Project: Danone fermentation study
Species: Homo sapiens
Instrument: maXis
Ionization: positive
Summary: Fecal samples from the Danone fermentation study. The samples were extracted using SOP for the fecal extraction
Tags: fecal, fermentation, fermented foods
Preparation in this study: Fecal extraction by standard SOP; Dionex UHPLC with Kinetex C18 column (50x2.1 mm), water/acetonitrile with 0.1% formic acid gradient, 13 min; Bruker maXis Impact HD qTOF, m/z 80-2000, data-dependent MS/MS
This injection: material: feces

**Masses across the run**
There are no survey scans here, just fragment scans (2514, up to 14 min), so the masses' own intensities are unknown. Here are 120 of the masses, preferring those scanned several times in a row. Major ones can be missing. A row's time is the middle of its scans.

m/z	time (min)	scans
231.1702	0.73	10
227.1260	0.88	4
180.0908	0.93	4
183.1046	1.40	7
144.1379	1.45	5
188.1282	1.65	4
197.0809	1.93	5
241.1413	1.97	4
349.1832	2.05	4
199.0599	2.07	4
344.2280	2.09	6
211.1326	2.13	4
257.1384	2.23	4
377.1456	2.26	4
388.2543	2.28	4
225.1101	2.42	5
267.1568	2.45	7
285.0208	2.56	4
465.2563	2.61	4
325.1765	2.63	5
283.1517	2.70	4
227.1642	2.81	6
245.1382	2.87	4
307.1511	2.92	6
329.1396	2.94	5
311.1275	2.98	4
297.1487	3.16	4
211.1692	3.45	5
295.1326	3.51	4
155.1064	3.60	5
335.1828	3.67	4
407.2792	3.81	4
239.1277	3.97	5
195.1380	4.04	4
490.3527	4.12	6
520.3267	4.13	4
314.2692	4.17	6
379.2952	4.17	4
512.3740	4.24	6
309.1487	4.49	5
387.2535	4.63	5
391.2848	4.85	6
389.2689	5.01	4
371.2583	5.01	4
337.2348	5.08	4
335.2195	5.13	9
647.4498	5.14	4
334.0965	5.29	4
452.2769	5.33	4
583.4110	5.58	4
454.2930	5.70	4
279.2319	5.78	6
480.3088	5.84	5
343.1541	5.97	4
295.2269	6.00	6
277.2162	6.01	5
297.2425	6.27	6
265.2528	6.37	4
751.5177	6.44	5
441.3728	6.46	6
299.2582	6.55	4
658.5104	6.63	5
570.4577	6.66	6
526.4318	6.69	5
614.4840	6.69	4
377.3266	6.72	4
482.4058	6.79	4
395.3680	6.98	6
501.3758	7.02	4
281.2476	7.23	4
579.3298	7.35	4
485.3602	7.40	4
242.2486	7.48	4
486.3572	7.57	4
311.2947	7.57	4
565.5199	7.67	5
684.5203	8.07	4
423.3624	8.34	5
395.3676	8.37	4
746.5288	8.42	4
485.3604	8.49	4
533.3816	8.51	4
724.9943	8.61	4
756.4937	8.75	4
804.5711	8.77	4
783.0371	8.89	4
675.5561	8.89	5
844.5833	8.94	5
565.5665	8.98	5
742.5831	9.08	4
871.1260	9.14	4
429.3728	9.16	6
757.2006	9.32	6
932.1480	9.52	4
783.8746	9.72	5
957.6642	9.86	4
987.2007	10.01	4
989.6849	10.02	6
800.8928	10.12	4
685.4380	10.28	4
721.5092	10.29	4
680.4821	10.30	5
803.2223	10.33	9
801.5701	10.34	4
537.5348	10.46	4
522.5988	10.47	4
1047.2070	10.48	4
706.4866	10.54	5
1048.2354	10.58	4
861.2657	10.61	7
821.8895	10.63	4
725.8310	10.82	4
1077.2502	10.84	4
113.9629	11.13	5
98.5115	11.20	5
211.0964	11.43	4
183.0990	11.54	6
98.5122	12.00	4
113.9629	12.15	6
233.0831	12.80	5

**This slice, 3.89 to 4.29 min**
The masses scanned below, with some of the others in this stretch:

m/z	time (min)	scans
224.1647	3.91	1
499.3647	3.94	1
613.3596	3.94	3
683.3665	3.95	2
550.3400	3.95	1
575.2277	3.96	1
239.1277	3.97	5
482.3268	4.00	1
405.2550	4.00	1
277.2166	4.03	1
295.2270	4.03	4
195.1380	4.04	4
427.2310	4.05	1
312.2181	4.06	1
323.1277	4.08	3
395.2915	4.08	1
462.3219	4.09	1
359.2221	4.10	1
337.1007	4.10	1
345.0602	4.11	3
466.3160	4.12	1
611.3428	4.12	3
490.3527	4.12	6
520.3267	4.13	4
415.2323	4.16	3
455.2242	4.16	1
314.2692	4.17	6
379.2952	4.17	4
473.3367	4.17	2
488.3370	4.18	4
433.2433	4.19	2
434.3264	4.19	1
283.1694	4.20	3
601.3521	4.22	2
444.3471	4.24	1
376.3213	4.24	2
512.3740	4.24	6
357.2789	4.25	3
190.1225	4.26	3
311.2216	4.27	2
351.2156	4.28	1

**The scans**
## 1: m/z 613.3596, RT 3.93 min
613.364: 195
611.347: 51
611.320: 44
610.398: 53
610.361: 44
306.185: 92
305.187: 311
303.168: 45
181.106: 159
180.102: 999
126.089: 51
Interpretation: Tentative composition C33H49N4O7+.
Peaks:
613.364: precursor
305.187: C20H23N3+•
303.168: C17H23N2O3+
180.102: C10H14NO2+

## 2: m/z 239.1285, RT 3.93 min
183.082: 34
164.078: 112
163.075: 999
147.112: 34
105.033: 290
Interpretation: Ion C13H19O4+, likely [M+H]+ of C13H18O4; structure open. Likely class: Benzene and substituted derivatives. A better scan would help confirm this.
Peaks:
163.075: C10H11O2+
105.033: C7H5O+
Structure candidates for C13H18O4 [M+H]+, most likely first:
1-(2-hydroxypropoxy)propan-2-yl benzoate, CC(O)COCC(C)OC(=O)c1ccccc1: 17%
1-(1-hydroxypropan-2-yloxy)propan-2-yl benzoate, CC(CO)OCC(C)OC(=O)c1ccccc1: 8%
2-(2-hydroxypropoxy)propyl benzoate, CC(O)COC(C)COC(=O)c1ccccc1: 8%
3-(3-hydroxypropoxy)propyl benzoate, O=C(OCCCOCCCO)c1ccccc1: 5%
2-(1-hydroxypropan-2-yloxy)propyl benzoate, CC(CO)OC(C)COC(=O)c1ccccc1: 4%
none of these: 58%

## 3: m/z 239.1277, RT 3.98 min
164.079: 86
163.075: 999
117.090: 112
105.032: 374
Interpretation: Ion C13H19O4+, likely [M+H]+ of C13H18O4; structure open. Likely class: Benzene and substituted derivatives. A better scan would help confirm this.
Peaks:
163.075: C10H11O2+
117.090: C6H13O2+
105.032: C7H5O+
Structure candidates for C13H18O4 [M+H]+, most likely first:
1-(2-hydroxypropoxy)propan-2-yl benzoate, CC(O)COCC(C)OC(=O)c1ccccc1: 17%
1-(1-hydroxypropan-2-yloxy)propan-2-yl benzoate, CC(CO)OCC(C)OC(=O)c1ccccc1: 8%
2-(2-hydroxypropoxy)propyl benzoate, CC(O)COC(C)COC(=O)c1ccccc1: 8%
3-(3-hydroxypropoxy)propyl benzoate, O=C(OCCCOCCCO)c1ccccc1: 5%
2-(1-hydroxypropan-2-yloxy)propyl benzoate, CC(CO)OC(C)COC(=O)c1ccccc1: 4%
none of these: 58%

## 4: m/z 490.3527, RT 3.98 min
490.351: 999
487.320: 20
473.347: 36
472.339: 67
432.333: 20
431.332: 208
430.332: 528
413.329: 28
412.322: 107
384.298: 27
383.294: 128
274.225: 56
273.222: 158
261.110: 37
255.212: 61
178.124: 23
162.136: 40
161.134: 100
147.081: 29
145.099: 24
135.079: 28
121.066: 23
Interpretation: Composition C29H48NO5+; not identified further. A better scan would help confirm this.

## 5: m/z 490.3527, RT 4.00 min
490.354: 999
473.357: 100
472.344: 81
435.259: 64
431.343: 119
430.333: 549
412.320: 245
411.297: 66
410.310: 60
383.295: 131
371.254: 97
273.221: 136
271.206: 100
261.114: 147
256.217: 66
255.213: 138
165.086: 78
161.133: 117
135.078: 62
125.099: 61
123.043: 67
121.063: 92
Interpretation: Tentative composition C29H48NO5+.

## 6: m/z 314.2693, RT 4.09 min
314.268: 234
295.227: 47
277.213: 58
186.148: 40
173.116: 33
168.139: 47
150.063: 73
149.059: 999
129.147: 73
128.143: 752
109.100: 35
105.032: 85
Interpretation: Composition C18H36NO3+; not identified further. A better scan would help confirm this.

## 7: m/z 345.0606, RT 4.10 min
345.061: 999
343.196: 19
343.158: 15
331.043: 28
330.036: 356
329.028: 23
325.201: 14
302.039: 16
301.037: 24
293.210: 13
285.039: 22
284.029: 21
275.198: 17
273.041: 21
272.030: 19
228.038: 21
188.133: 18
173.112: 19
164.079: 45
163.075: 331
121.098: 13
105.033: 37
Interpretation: Tentative composition C17H13O8+.
Peaks:
345.061: precursor
331.043: C16H11O8+
330.036: C16H10O8+•
329.028: C16H9O8+
285.039: C15H9O6+
105.033: C7H5O+
Structure candidates for C17H12O8 [M+H]+, most likely first:
COc1cc2c(=O)oc3c(OC)c(O)cc4c(=O)oc(c1OC)c2c34: 6%
5,3',4'-Trihydroxy-3-methoxy-6,7-methylenedioxyflavone, COc1c(-c2ccc(O)c(O)c2)oc2cc3c(c(O)c2c1=O)OCO3: 5%
COc1c(-c2cc(O)c3c(c2)OCO3)oc2cc(O)cc(O)c2c1=O (in silico): 3%
COc1c(O)cc2oc(-c3ccc4c(c3)OCO4)c(O)c(=O)c2c1O (in silico): 3%
none of these: 83%

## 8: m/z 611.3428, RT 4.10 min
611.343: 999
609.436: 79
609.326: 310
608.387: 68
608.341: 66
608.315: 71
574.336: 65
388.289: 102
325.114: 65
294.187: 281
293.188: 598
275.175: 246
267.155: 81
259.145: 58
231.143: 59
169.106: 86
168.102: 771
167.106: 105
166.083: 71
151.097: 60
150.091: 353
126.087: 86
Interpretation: Ion C33H47N4O7+, likely [M+H]+ of C33H46N4O7; structure open.
Peaks:
611.343: precursor
325.114: C13H17N4O6+
275.175: C16H23N2O2+
168.102: C9H14NO2+
167.106: C10H15O2+
150.091: C9H12NO+

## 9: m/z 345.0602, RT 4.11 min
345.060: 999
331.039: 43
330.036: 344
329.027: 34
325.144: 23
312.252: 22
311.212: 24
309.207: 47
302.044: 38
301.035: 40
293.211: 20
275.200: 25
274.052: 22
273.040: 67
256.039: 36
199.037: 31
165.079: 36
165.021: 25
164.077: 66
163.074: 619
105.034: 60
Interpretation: Tentative composition C17H13O8+.

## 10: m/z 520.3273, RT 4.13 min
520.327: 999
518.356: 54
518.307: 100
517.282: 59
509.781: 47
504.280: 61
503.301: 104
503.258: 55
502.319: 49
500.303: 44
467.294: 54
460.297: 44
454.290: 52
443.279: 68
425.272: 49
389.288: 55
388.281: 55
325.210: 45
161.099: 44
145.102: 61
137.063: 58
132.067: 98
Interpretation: Tentative composition C29H46NO7+.

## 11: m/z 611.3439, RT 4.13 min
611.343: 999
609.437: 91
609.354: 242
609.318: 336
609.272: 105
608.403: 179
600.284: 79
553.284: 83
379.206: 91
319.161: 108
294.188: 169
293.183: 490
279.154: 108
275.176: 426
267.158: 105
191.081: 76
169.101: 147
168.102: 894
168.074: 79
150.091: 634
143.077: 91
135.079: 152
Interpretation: Ion C33H47N4O7+, likely [M+H]+ of C33H46N4O7; structure open. A better scan would help confirm this.
Peaks:
611.343: precursor
279.154: C11H23N2O6+
267.158: C15H23O4+
191.081: C10H11N2O2+
169.101: C13H13+
168.102: C9H14NO2+
150.091: C9H12NO+
135.079: C9H11O+

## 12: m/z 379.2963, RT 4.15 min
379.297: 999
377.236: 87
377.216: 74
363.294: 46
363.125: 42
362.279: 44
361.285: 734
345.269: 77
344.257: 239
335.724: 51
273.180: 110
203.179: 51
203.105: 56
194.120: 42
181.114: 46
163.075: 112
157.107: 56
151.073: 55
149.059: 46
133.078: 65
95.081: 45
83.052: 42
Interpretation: Precursor loses H2O to 361.285, H2O + NH3 to 344.257. Tentative formulas, best first: C22H39N2O3+ 0.70. The first would be C22H38N2O3 as [M+H]+. If C22H39N2O3+: assigned product ions: 361.285 C22H37N2O2+, 344.257 C22H34NO2+, 203.179 C15H23+, 163.075 C10H11O2+, 149.059 C9H9O2+. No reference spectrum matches.

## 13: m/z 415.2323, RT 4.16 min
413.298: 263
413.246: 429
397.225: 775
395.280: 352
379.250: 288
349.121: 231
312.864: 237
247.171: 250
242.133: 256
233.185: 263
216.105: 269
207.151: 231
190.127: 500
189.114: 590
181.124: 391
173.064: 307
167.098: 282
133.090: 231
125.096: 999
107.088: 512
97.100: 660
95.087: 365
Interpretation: Small ions: 125.096 C8H13O+, 97.100 C7H13+. Formula: undetermined. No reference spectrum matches.

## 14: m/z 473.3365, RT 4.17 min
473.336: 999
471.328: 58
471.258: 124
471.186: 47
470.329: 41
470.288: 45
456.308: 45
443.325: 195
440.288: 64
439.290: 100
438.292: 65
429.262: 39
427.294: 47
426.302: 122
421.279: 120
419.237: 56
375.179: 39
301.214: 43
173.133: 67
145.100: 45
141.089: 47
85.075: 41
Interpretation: Tentative composition C28H45N2O4+. A better scan would help confirm this.

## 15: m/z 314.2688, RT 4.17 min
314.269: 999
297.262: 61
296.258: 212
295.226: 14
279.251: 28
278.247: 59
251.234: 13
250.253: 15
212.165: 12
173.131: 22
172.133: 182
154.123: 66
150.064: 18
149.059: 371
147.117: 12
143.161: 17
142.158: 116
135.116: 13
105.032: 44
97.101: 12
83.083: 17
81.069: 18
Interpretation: Composition C18H36NO3+; not identified further.
Peaks:
314.269: precursor
296.258: C18H34NO2+
278.247: C18H32NO+
172.133: C9H18NO2+
154.123: C9H16NO+
142.158: C9H20N+
105.032: C7H5O+
81.069: C6H9+

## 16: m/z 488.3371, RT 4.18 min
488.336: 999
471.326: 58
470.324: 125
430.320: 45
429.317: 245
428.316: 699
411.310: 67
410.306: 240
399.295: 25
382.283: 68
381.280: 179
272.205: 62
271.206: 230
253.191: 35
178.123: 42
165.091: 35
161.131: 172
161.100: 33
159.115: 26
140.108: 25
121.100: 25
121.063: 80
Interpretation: Composition C29H46NO5+; not identified further. A better scan would help confirm this.
Peaks:
488.336: precursor
470.324: C29H44NO4+
428.316: C27H42NO3+
178.123: C11H16NO+
165.091: C10H13O2+
161.131: C12H17+

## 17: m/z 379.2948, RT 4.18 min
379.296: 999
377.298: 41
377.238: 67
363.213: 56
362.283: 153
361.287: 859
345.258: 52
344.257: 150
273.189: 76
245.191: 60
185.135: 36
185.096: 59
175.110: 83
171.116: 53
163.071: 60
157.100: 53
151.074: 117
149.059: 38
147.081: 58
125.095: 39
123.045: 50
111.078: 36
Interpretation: Precursor loses H2O + NH3 to 344.257. Small ions: 171.116 C13H15+. Formula: undetermined. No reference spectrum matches.

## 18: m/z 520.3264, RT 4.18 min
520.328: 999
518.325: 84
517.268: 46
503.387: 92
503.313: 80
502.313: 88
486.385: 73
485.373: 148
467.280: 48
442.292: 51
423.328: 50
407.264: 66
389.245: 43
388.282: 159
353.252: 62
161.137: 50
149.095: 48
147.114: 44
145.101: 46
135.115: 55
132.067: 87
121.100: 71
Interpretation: Precursor loses H2O to 502.313, C5H8O4 to 388.282. Small ions: 149.095 C10H13O+, 145.101 C11H13+. Formula: undetermined. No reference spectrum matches.

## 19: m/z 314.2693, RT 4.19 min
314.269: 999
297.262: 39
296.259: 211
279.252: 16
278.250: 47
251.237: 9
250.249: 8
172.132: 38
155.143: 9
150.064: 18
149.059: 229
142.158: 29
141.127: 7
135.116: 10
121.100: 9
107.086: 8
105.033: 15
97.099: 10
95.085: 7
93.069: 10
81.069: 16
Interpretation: Composition C18H36NO3+; not identified further.

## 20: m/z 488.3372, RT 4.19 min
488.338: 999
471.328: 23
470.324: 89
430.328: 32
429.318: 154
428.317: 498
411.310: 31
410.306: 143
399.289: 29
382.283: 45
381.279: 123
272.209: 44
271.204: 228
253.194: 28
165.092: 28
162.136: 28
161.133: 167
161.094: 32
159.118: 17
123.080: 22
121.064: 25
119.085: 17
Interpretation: Ion C29H46NO5+, likely [M+H]+ of C29H45NO5; structure open.

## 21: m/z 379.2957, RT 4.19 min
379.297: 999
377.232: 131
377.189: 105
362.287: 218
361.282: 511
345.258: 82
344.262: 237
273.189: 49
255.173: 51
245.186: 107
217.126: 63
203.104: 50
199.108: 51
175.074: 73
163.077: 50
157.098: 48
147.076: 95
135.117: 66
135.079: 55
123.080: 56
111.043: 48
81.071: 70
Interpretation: Small ions: 147.076 C5H11N2O3+, 135.117 C10H15+, 123.080 C8H11O+. Formula: undetermined. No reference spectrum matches.

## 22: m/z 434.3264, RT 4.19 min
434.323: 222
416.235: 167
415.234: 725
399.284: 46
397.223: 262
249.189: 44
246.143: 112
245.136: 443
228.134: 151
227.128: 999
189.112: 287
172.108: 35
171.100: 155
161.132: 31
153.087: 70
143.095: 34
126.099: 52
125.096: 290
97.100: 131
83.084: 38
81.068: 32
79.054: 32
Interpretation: Tentative composition C26H44NO4+.

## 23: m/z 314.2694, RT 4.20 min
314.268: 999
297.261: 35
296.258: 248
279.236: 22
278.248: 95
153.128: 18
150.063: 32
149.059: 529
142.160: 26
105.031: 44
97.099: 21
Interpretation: Composition C18H36NO3+; not identified further.

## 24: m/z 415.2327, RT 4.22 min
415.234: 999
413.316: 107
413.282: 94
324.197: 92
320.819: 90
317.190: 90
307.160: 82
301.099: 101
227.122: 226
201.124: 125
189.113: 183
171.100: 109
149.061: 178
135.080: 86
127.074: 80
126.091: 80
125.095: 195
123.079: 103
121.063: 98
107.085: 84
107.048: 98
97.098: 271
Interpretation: Small ions: 135.080 C9H11O+, 126.091 C7H12NO+, 125.095 C8H13O+, 107.085 C8H11+. Formula: undetermined. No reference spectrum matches.

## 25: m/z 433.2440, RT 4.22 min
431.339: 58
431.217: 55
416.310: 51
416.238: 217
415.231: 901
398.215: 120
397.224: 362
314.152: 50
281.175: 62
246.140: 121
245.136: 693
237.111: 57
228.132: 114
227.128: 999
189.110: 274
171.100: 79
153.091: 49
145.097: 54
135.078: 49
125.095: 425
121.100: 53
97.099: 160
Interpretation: Tentative composition C21H37O9+. A better scan would help confirm this.

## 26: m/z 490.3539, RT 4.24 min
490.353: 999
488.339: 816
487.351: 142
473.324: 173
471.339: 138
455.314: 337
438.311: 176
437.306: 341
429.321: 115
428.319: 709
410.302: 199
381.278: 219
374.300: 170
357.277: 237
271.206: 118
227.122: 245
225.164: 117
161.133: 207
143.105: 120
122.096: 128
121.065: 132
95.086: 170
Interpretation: Tentative composition C29H48NO5+. A better scan would help confirm this.

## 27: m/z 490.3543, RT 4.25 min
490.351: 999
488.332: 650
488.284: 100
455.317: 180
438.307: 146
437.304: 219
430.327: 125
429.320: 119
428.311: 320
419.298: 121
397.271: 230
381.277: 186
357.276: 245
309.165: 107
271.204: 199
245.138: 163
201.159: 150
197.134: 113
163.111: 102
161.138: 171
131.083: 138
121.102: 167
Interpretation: Tentative composition C29H48NO5+. A better scan would help confirm this.

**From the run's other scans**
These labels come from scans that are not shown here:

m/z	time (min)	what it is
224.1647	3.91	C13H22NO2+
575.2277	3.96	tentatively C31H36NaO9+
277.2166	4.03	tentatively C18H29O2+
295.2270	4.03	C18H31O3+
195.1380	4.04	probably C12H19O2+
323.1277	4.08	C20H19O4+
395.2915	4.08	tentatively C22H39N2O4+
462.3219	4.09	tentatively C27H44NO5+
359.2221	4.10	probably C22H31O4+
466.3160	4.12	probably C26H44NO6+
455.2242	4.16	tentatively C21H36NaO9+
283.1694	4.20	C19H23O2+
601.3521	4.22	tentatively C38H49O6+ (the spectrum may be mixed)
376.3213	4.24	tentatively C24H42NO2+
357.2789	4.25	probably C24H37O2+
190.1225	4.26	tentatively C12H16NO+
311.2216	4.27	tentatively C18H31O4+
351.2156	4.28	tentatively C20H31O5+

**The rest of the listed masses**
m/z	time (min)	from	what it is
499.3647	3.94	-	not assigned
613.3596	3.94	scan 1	tentatively C33H49N4O7+
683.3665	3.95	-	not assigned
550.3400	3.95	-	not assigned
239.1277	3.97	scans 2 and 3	probably C13H18O4 [M+H]+
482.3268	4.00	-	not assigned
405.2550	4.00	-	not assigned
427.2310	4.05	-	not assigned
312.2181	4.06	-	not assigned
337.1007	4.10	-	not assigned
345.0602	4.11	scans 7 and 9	tentatively C17H13O8+
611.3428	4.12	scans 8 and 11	probably C33H46N4O7 [M+H]+
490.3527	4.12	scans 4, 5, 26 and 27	probably C29H48NO5+
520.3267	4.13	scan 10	tentatively C29H46NO7+
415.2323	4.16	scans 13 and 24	not assigned
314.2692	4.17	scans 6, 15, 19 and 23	probably C18H36NO3+
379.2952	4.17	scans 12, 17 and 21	not assigned
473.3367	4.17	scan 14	tentatively C28H45N2O4+
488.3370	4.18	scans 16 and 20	probably C29H45NO5 [M+H]+
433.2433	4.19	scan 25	tentatively C21H37O9+
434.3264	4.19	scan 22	tentatively C26H44NO4+
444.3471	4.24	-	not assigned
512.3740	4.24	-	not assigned